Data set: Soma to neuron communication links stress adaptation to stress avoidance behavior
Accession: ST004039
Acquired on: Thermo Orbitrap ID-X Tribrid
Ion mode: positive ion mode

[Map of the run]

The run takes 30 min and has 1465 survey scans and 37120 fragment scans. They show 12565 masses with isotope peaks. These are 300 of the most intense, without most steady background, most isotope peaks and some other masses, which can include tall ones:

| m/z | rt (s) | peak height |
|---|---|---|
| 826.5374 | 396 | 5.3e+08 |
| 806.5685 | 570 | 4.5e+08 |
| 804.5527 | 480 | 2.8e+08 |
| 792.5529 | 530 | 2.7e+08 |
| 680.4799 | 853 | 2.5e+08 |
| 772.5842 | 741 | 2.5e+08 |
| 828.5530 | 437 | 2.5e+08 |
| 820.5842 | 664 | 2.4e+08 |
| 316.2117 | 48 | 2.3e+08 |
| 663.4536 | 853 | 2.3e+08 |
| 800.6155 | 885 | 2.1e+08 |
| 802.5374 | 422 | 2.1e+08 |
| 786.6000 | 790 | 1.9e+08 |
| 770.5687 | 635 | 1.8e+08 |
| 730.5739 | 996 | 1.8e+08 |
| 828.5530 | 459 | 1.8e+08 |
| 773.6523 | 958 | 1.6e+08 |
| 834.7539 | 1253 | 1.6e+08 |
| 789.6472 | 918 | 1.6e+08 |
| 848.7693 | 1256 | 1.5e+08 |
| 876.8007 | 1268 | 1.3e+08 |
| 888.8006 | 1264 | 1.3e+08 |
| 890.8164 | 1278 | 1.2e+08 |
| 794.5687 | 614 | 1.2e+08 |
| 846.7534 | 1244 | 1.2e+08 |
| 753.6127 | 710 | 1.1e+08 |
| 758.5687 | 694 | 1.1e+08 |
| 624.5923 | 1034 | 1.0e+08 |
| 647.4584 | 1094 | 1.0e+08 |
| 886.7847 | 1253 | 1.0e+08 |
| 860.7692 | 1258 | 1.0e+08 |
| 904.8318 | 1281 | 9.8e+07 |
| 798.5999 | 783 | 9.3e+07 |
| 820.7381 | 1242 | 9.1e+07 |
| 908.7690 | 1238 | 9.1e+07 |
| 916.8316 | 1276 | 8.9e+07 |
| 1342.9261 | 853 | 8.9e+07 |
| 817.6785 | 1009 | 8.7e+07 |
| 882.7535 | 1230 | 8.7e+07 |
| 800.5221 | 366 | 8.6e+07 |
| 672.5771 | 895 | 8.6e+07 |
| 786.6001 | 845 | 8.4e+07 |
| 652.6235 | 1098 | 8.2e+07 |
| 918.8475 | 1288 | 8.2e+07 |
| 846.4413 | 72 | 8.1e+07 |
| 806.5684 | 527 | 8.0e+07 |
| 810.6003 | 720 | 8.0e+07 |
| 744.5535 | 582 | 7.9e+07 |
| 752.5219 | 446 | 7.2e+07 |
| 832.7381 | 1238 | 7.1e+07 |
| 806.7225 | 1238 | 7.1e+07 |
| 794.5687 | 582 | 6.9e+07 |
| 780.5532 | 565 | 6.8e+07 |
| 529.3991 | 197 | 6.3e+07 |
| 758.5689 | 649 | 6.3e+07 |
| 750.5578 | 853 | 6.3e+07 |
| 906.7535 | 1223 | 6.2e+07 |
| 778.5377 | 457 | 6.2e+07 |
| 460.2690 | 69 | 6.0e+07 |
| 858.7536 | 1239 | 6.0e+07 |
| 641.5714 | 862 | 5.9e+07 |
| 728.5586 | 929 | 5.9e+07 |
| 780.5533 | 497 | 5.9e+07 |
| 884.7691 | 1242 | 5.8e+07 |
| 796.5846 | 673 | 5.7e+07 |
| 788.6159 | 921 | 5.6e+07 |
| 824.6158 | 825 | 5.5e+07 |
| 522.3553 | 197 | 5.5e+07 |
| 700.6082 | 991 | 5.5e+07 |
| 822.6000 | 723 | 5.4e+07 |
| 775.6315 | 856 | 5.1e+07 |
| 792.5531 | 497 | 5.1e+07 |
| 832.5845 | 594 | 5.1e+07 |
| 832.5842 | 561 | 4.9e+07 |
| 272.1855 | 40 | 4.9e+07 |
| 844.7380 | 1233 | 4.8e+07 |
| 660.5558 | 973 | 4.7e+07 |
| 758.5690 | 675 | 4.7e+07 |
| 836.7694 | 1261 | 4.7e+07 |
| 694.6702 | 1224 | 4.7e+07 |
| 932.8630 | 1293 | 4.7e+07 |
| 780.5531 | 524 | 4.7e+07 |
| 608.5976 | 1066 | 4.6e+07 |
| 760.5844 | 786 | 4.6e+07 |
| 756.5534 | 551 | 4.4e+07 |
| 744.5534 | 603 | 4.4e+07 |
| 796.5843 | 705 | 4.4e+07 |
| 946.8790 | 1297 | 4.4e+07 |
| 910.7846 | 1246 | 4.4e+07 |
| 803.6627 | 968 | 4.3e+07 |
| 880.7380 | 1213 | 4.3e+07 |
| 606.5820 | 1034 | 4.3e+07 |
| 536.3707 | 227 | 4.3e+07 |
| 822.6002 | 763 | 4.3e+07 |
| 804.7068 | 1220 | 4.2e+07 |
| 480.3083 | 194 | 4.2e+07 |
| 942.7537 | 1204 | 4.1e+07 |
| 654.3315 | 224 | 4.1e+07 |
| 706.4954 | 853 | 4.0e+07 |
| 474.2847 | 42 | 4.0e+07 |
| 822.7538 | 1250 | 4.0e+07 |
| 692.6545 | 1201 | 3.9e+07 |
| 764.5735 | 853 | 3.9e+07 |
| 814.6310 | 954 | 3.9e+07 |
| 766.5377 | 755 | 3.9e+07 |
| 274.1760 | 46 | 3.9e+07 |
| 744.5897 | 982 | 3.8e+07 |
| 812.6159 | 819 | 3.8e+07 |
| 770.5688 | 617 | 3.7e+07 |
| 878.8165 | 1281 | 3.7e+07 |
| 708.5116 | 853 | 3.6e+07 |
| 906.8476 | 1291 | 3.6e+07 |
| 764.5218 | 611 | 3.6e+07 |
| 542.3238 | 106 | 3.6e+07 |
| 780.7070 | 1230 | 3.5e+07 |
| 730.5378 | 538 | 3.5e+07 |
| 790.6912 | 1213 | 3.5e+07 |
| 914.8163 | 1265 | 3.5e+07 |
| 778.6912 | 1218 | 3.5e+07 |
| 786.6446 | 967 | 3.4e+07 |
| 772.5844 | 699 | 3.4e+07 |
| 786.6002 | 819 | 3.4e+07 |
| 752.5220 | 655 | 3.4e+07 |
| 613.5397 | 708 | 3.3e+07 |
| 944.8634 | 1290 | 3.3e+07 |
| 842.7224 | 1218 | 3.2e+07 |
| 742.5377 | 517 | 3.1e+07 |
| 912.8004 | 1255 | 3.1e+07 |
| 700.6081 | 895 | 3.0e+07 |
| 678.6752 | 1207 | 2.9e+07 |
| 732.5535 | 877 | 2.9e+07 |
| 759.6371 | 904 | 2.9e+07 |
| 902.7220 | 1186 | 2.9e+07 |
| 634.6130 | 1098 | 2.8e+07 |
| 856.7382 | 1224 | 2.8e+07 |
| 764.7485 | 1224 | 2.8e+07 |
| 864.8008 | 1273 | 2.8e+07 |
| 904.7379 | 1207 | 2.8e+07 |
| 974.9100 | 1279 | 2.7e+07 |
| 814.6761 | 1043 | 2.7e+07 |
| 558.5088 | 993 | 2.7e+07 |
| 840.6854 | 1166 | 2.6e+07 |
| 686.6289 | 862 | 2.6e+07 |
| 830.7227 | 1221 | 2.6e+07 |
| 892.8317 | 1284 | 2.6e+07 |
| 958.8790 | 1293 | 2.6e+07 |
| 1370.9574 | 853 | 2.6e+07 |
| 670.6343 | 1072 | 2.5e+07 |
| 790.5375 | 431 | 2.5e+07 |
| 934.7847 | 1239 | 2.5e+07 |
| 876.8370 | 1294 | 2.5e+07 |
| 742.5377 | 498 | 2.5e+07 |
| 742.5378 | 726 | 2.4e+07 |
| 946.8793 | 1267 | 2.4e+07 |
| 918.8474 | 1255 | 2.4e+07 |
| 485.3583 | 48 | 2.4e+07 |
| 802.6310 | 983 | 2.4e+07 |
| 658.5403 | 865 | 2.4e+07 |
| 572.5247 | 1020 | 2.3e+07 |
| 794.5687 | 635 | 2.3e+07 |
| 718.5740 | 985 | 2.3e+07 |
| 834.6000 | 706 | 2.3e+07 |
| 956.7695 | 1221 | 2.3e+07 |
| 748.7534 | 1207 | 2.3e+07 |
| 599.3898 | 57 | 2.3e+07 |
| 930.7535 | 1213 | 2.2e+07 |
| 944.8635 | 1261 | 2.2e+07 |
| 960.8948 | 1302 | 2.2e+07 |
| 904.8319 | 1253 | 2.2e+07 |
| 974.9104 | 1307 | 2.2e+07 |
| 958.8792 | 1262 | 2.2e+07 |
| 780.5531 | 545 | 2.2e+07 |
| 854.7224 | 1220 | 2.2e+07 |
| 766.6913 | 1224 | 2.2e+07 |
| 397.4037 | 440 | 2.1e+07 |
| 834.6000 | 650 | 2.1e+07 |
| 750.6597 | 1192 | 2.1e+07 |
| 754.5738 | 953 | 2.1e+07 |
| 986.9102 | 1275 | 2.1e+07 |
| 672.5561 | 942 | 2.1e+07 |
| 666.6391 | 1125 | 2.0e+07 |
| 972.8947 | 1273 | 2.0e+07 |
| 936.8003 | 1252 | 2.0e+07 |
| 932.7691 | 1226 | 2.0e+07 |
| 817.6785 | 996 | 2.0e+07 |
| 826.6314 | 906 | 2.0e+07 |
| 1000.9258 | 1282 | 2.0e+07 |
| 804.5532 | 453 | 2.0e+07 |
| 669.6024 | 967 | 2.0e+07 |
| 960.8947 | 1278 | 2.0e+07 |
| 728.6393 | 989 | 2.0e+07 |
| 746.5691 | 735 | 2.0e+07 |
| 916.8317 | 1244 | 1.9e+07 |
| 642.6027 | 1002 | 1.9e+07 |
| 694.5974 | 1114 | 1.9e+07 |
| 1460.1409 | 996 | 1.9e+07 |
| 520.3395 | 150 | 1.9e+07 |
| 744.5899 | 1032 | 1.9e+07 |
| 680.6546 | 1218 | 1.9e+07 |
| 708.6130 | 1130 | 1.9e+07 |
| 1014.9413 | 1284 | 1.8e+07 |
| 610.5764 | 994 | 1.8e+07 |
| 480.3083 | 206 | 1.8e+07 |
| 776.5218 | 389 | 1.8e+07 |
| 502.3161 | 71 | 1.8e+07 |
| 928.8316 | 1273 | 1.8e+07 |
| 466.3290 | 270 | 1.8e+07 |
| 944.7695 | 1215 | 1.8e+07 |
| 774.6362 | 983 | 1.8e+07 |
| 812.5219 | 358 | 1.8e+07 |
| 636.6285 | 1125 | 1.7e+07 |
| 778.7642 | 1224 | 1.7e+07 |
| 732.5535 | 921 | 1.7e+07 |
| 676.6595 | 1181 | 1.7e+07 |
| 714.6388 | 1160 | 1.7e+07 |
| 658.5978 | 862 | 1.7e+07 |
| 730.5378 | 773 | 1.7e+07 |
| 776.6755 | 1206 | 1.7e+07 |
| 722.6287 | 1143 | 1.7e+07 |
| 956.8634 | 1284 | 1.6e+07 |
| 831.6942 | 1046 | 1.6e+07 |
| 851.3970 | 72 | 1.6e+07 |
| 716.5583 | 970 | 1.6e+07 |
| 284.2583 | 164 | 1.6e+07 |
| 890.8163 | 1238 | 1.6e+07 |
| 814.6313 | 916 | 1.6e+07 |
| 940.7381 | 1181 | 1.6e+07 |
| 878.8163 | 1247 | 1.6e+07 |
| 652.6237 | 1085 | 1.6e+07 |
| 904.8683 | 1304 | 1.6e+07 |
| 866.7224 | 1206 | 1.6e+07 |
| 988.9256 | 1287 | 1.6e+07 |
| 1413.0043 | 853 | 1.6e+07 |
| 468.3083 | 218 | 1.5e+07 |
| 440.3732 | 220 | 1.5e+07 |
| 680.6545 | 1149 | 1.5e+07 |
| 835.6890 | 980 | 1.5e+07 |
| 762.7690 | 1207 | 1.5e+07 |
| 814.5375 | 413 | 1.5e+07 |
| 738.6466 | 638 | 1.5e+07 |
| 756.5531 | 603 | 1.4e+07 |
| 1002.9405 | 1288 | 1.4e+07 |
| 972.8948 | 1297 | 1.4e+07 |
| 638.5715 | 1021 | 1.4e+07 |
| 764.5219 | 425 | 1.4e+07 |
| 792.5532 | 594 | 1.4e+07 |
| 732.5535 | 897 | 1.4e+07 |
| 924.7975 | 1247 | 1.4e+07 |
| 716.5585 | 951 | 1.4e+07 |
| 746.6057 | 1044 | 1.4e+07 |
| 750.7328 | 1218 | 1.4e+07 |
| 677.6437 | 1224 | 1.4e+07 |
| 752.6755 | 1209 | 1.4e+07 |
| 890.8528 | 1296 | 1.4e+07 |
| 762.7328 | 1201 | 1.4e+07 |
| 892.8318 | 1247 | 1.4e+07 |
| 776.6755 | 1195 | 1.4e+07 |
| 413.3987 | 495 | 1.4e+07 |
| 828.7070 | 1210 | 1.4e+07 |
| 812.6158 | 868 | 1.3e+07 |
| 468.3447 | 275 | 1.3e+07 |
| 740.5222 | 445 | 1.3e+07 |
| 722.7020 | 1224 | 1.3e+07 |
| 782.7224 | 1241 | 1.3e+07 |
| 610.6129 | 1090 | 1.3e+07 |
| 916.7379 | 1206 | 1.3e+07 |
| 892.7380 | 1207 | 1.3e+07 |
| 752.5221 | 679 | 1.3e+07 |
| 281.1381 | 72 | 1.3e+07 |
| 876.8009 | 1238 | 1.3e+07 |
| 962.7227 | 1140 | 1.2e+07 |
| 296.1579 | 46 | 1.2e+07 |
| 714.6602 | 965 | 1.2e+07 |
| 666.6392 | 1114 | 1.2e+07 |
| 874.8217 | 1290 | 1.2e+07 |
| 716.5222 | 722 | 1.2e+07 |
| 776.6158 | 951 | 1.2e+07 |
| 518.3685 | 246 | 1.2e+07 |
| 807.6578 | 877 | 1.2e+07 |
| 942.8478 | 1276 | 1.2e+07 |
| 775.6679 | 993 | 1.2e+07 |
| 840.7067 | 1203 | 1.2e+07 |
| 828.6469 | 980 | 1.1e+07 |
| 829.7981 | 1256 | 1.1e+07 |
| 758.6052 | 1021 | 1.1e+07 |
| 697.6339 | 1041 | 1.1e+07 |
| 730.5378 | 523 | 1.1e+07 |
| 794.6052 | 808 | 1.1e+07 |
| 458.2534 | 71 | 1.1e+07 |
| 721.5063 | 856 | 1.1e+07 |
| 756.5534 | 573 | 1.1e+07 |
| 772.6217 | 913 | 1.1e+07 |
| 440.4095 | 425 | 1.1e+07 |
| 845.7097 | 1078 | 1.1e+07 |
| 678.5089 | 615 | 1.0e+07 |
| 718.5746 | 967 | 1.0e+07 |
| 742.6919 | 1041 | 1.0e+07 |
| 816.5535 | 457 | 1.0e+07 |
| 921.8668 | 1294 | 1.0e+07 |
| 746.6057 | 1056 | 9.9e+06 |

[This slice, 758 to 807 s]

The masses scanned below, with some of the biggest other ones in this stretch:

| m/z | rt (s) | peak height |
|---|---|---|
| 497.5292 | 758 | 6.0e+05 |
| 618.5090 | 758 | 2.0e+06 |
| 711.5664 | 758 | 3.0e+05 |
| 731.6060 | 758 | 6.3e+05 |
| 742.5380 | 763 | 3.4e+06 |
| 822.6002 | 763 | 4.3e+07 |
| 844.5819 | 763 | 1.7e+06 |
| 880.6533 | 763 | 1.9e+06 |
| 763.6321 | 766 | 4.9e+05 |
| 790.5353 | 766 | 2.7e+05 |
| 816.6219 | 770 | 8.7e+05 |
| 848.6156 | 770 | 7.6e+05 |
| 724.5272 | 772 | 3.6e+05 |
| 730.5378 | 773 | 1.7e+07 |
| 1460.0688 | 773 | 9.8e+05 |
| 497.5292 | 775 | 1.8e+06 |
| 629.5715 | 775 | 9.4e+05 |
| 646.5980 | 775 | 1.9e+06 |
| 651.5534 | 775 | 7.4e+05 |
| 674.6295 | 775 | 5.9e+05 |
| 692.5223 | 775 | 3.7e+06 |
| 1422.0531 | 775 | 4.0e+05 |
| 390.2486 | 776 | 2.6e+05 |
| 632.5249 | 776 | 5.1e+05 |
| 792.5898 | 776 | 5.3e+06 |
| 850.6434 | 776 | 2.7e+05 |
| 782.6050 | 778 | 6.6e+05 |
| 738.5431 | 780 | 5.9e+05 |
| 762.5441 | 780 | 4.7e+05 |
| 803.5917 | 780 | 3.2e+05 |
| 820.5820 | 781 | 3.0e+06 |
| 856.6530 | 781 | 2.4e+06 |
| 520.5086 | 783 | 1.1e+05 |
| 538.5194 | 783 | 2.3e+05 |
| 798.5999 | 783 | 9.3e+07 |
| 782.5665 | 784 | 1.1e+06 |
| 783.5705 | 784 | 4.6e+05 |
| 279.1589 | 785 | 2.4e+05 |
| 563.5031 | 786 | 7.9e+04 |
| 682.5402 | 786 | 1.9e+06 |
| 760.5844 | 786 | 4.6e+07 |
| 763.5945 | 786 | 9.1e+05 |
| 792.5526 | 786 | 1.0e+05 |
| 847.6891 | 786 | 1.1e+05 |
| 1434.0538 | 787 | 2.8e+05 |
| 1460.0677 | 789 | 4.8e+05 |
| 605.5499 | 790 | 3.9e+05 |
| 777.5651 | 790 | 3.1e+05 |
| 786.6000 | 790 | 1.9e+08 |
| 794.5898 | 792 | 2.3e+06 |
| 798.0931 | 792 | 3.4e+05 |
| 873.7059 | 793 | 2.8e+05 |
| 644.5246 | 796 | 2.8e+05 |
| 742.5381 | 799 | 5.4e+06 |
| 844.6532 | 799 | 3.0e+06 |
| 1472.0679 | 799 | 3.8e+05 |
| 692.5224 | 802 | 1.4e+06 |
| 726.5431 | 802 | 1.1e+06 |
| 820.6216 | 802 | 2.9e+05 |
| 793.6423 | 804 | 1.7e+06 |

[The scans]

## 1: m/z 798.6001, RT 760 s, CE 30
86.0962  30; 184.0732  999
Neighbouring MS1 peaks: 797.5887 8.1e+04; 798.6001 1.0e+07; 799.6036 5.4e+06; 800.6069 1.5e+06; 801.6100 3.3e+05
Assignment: Ion formula probably C45H85NO8P+.
Peak formulas, by exact mass: 184.0732: C5H15NO4P+

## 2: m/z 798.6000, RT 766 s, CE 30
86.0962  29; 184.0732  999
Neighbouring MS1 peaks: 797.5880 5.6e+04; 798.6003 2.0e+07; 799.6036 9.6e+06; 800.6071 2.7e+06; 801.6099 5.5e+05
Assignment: Ion formula probably C45H85NO8P+.
Peak formulas, by exact mass: 184.0732: C5H15NO4P+

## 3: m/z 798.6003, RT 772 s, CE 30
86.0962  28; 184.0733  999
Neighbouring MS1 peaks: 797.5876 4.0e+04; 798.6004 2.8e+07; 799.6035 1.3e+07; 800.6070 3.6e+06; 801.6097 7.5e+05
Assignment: Ion formula probably C45H85NO8P+.
Peak formulas, by exact mass: 184.0733: C5H15NO4P+

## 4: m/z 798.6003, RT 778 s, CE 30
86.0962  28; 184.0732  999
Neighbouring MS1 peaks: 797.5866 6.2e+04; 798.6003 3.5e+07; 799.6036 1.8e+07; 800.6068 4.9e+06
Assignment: Ion formula probably C45H85NO8P+.
Peak formulas, by exact mass: 184.0732: C5H15NO4P+

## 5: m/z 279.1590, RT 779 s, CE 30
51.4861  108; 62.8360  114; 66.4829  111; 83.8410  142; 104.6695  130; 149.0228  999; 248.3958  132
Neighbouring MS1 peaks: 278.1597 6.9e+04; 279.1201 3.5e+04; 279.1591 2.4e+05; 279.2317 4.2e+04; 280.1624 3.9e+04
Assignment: Ion formula C16H23O4+; adduct and structure open. Estimated probability 0.98. Likely class: Benzene and substituted derivatives. A better scan would help confirm this.
Peak formulas, by exact mass: 149.0228: C8H5O3+
Ranked candidates for C16H22O4 [M+H]+: Diisobutyl phthalate, CC(C)COC(=O)c1ccccc1C(=O)OCC(C)C 23% | Dibutyl phthalate, CCCCOC(=O)c1ccccc1C(=O)OCCCC 12% | Octyl hydrogen phthalate, CCCCCCCCOC(=O)c1ccccc1C(=O)O 3% | 2-Methyl butyl propyl phthalate, CCCOC(=O)c1ccccc1C(=O)OCC(C)CC 3% | something else 59%

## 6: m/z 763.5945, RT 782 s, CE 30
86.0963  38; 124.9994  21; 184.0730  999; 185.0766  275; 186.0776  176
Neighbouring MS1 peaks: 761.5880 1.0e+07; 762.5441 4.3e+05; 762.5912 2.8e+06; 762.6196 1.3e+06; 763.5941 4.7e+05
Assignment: Ion formula probably C41H84N2O8P+. Estimated probability 0.68. The spectrum may be mixed.
Peak formulas, by exact mass: 184.0730: C5H15NO4P+

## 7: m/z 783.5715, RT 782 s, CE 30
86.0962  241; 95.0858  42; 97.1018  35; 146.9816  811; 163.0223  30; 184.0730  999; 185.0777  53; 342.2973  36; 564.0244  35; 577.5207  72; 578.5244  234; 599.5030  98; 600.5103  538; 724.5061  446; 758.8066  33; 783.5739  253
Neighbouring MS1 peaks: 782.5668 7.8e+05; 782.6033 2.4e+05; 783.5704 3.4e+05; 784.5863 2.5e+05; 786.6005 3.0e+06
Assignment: Ion formula probably C42H82NNaO8P+. Estimated probability 0.79. Likely class: Glycerophospholipids. The selected precursor is its M+1 isotope peak.

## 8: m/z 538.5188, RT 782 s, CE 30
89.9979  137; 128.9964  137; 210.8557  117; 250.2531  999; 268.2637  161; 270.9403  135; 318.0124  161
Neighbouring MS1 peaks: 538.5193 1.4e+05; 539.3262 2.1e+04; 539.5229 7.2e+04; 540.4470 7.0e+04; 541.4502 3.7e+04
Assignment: Tentatively the lipid Cer 34:1;O2 (C34H67NO3, [M+H]+). Estimated probability 0.63.
Peak formulas, by exact mass: 268.2637: C17H34NO+ | 250.2531: C17H32N+

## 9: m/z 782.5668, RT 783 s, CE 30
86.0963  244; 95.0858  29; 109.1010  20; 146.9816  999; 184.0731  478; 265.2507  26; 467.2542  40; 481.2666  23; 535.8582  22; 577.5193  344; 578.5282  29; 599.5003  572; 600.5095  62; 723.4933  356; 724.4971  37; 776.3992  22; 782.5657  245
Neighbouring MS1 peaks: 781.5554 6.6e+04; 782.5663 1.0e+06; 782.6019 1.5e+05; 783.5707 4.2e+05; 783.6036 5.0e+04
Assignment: [M+Na]+ of PC 34:1, C42H82NO8P. Estimated probability 0.96.
Peak formulas, by exact mass: 782.5657: C42H82NNaO8P+ (precursor) | 723.4933: C39H73NaO8P+ loss of C3H9N | 577.5193: C37H69O4+ | 146.9816: C2H5NaO4P+ | 86.0963: C5H12N+

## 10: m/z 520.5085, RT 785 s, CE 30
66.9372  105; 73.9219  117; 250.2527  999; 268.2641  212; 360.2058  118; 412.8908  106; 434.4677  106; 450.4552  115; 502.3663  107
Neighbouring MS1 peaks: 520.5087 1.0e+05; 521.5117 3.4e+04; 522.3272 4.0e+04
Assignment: Ion formula probably C34H66NO2+. Estimated probability 0.76.
Peak formulas, by exact mass: 250.2527: C17H32N+

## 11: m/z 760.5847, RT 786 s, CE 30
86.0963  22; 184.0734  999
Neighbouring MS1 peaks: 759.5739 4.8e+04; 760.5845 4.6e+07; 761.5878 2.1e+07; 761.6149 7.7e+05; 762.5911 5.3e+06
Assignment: Likely formula C42H82NO8P ([M+H]+, ion C42H83NO8P+). Estimated probability 0.94.
Peak formulas, by exact mass: 184.0734: C5H15NO4P+

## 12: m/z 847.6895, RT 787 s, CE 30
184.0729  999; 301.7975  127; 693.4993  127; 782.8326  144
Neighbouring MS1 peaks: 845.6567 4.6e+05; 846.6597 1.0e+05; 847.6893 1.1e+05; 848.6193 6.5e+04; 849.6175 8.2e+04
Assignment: Likely the lipid PC 39:1 (C47H92NO8P, [M+NH4]+). Estimated probability 0.82.
Peak formulas, by exact mass: 184.0729: C5H15NO4P+

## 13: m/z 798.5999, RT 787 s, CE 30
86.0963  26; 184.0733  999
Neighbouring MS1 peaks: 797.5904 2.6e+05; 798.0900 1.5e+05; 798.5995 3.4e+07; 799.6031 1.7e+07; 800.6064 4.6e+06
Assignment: Ion formula probably C45H85NO8P+.
Peak formulas, by exact mass: 184.0733: C5H15NO4P+

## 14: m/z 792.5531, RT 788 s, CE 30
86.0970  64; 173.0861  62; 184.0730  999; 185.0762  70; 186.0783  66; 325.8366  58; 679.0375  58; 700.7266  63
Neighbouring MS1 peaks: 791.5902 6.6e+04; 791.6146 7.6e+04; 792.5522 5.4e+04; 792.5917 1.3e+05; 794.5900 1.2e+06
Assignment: Ion formula probably C45H79NO8P+.
Peak formulas, by exact mass: 184.0730: C5H15NO4P+ | 86.0970: C5H12N+

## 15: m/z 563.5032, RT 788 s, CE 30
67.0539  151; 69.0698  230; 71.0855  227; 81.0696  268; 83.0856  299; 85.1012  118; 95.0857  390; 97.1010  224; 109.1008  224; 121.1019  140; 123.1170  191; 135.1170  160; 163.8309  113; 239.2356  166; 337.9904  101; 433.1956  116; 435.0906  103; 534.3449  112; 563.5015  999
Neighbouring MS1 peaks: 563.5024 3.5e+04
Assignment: Likely formula C36H68O5 ([M+H-H2O]+, ion C36H67O4+). Estimated probability 0.86.
Peak formulas, by exact mass: 563.5015: C36H67O4+ (precursor) | 239.2356: C16H31O+ | 135.1170: C10H15+ | 123.1170: C9H15+ | 109.1008: C8H13+ | 97.1010: C7H13+ | 95.0857: C7H11+ | 85.1012: C6H13+ | 83.0856: C6H11+ | 81.0696: C6H9+ | 71.0855: C5H11+ | 69.0698: C5H9+ | 67.0539: C5H7+

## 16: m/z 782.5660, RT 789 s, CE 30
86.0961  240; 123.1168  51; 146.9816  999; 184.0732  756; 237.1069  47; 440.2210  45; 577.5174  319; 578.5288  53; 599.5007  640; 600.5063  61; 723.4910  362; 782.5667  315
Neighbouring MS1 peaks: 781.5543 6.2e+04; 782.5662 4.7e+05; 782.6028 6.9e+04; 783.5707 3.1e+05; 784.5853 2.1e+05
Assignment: [M+Na]+ of PC 34:1, C42H82NO8P. Estimated probability 0.95.
Peak formulas, by exact mass: 782.5667: C42H82NNaO8P+ (precursor) | 723.4910: C39H73NaO8P+ loss of C3H9N | 578.5288: C40H68NO+ | 577.5174: C37H69O4+ | 146.9816: C2H5NaO4P+ | 123.1168: C9H15+ | 86.0961: C5H12N+

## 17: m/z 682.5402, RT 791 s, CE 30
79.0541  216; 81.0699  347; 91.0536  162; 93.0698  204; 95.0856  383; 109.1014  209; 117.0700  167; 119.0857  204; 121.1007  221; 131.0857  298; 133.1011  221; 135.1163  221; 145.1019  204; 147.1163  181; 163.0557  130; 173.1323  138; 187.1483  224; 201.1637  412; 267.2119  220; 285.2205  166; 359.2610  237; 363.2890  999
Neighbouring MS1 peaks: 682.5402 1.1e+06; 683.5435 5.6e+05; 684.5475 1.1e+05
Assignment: Ion formula C43H72NO5+; adduct and structure open. Estimated probability 1.00.
Peak formulas, by exact mass: 363.2890: C23H39O3+ | 359.2610: C26H33N+• | 285.2205: C20H29O+ | 201.1637: C15H21+ | 187.1483: C14H19+ | 173.1323: C13H17+ | 147.1163: C11H15+ | 135.1163: C10H15+ | 133.1011: C10H13+ | 131.0857: C10H11+ | 121.1007: C9H13+ | 119.0857: C9H11+ | 117.0700: C9H9+ | 109.1014: C8H13+ | 95.0856: C7H11+ | 93.0698: C7H9+ | 91.0536: C7H7+ | 81.0699: C6H9+ | 79.0541: C6H7+

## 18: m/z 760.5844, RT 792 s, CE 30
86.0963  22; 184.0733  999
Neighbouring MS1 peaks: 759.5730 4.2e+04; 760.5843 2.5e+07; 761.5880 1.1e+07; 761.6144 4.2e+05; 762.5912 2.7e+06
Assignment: Likely formula C42H82NO8P ([M+H]+, ion C42H83NO8P+). Estimated probability 0.94. Likely class: Glycerophospholipids.
Peak formulas, by exact mass: 184.0733: C5H15NO4P+

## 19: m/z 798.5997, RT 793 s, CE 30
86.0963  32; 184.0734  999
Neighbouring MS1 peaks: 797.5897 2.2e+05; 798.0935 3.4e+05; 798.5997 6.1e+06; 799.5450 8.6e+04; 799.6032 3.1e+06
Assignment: Ion formula probably C45H85NO8P+.
Peak formulas, by exact mass: 184.0734: C5H15NO4P+

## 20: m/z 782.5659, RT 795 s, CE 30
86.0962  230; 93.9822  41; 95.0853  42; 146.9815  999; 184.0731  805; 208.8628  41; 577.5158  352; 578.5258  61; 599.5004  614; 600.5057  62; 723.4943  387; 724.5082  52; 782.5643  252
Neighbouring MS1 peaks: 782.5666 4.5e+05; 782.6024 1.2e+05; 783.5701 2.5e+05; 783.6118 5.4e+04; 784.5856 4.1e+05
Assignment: [M+Na]+ of PC 34:1, C42H82NO8P. Estimated probability 0.96.
Peak formulas, by exact mass: 782.5643: C42H82NNaO8P+ (precursor) | 577.5158: C35H70NaO4+ | 146.9815: C2H5NaO4P+ | 95.0853: C7H11+ | 86.0962: C5H12N+

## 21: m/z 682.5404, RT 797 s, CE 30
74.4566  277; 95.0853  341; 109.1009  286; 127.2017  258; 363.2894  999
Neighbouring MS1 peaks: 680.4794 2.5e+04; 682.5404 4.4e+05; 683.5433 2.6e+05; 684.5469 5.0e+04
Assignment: Ion formula probably C43H72NO5+. Estimated probability 0.52.
Peak formulas, by exact mass: 363.2894: C23H39O3+ | 109.1009: C8H13+ | 95.0853: C7H11+

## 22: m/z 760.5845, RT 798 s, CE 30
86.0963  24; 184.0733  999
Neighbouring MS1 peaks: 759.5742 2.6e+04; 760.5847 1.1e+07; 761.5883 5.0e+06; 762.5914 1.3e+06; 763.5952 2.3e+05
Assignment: Likely formula C42H82NO8P ([M+H]+, ion C42H83NO8P+). Estimated probability 0.94. Likely class: Glycerophospholipids.
Peak formulas, by exact mass: 184.0733: C5H15NO4P+

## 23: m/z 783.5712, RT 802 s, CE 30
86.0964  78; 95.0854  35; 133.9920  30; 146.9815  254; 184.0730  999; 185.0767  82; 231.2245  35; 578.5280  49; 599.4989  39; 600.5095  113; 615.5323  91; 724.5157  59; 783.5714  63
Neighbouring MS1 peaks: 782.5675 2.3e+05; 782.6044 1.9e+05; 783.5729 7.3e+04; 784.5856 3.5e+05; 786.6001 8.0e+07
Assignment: Ion formula probably C42H82NNaO8P+. The selected precursor is its M+1 isotope peak. Estimated probability 0.85. The spectrum may be mixed.

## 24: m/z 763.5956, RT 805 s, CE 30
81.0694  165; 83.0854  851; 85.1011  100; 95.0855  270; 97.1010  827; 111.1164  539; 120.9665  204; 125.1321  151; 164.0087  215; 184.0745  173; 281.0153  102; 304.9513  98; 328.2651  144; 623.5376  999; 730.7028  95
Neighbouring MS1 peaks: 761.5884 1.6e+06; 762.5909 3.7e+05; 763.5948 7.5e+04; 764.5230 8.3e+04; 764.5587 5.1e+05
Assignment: Small ions: 125.1321 C9H17+, 111.1164 C8H15+, 97.1010 C7H13+, 95.0855 C7H11+, 85.1011 C6H13+, 83.0854 C6H11+, 81.0694 C6H9+. No confident formula. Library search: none.

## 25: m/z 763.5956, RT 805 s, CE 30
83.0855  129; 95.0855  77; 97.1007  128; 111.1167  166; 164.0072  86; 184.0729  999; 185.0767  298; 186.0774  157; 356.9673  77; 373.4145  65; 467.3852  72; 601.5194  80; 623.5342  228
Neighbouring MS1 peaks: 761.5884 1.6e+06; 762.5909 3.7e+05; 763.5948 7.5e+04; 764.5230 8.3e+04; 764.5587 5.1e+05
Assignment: Ion formula probably C41H84N2O8P+. Estimated probability 0.68.
Peak formulas, by exact mass: 467.3852: C25H56O5P+ | 184.0729: C5H15NO4P+ | 111.1167: C8H15+ | 97.1007: C7H13+ | 95.0855: C7H11+ | 83.0855: C6H11+

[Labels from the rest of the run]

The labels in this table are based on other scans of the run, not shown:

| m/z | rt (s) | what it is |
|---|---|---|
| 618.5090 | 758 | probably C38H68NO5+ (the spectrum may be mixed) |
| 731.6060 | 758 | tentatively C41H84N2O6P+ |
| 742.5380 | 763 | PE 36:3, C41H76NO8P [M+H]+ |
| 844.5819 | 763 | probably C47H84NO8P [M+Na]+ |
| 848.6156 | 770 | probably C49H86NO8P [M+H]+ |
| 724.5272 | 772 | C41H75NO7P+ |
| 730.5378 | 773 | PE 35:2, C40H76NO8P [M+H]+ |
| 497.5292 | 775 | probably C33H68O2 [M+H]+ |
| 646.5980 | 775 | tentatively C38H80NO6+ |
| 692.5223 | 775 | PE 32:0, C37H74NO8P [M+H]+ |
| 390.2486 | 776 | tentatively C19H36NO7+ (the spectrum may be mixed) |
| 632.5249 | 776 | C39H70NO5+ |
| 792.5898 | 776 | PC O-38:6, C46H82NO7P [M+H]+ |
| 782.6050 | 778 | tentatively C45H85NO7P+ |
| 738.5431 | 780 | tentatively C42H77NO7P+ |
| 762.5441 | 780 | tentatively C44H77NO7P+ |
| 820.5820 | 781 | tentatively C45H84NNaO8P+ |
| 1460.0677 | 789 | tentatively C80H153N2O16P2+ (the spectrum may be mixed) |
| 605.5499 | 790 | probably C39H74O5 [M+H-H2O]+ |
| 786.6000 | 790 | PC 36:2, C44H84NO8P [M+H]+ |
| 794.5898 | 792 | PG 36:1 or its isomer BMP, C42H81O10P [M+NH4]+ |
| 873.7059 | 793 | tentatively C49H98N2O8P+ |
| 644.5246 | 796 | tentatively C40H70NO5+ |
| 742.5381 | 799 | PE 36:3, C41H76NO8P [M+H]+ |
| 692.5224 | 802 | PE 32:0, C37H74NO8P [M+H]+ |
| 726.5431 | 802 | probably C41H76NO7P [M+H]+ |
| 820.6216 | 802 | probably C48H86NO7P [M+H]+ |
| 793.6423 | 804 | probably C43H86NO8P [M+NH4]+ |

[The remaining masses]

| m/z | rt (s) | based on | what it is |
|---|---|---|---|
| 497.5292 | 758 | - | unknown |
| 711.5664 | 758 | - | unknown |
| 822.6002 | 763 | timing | probably [M+H]+ of the molecule that gives 844.5819 (C47H84NO8P) |
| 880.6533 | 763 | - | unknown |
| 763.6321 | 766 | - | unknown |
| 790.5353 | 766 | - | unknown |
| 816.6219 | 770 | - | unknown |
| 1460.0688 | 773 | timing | probably [2M+H]+ of the molecule that gives 730.5378 (PE 35:2) |
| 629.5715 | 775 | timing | probably [M+H]+ of the molecule that gives 646.5980 (tentatively C38H76O6) |
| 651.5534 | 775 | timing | probably [M+Na]+ of the molecule that gives 646.5980 (tentatively C38H76O6) |
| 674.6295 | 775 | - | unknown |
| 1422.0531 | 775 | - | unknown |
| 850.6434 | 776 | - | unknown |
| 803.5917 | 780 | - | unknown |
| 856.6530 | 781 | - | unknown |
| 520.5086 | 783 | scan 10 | tentatively C34H66NO2+ |
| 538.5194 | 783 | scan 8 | tentatively Cer 34:1;O2, C34H67NO3 [M+H]+ |
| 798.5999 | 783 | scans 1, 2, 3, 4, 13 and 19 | tentatively C45H85NO8P+ |
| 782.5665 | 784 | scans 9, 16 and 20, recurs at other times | PC 34:1, C42H82NO8P [M+Na]+ (perhaps background, or a peak's tail) |
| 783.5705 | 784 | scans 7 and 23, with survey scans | probably an isotope peak of 782.5665 |
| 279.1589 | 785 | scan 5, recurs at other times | probably C16H23O4+ (perhaps background, or a peak's tail) |
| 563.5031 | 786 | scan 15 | probably C36H68O5 [M+H-H2O]+ |
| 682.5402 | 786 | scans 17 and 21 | C43H72NO5+ |
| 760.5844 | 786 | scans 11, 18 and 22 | probably C42H82NO8P [M+H]+ |
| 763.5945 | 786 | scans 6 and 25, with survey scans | probably an isotope peak of 760.5844, and not the ion that its scan alone suggests |
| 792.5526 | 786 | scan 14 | tentatively C45H79NO8P+ |
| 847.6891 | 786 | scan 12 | likely PC 39:1, C47H92NO8P [M+NH4]+ |
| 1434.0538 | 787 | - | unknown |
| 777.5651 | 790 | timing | probably [M+H]+ of the molecule that gives 794.5898 (PG 36:1 or its isomer BMP) |
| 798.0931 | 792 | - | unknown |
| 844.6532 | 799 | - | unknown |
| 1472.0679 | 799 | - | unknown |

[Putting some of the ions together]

- At 763 s, 2 masses probably come from one molecule, C47H84NO8P: 844.5819 [M+Na]+ and 822.6002 [M+H]+.
- At 773 s, 2 masses probably come from one molecule, PE 35:2 (C40H76NO8P): 730.5378 [M+H]+ and 1460.0688 [2M+H]+.
- At 775 s, 3 masses probably come from one molecule, C38H76O6: 646.5980 [M+NH4]+, 629.5715 [M+H]+ and 651.5534 [M+Na]+.
- At 792 s, 2 masses probably come from one molecule, PG 36:1 or its isomer BMP (C42H81O10P): 794.5898 [M+NH4]+ and 777.5651 [M+H]+.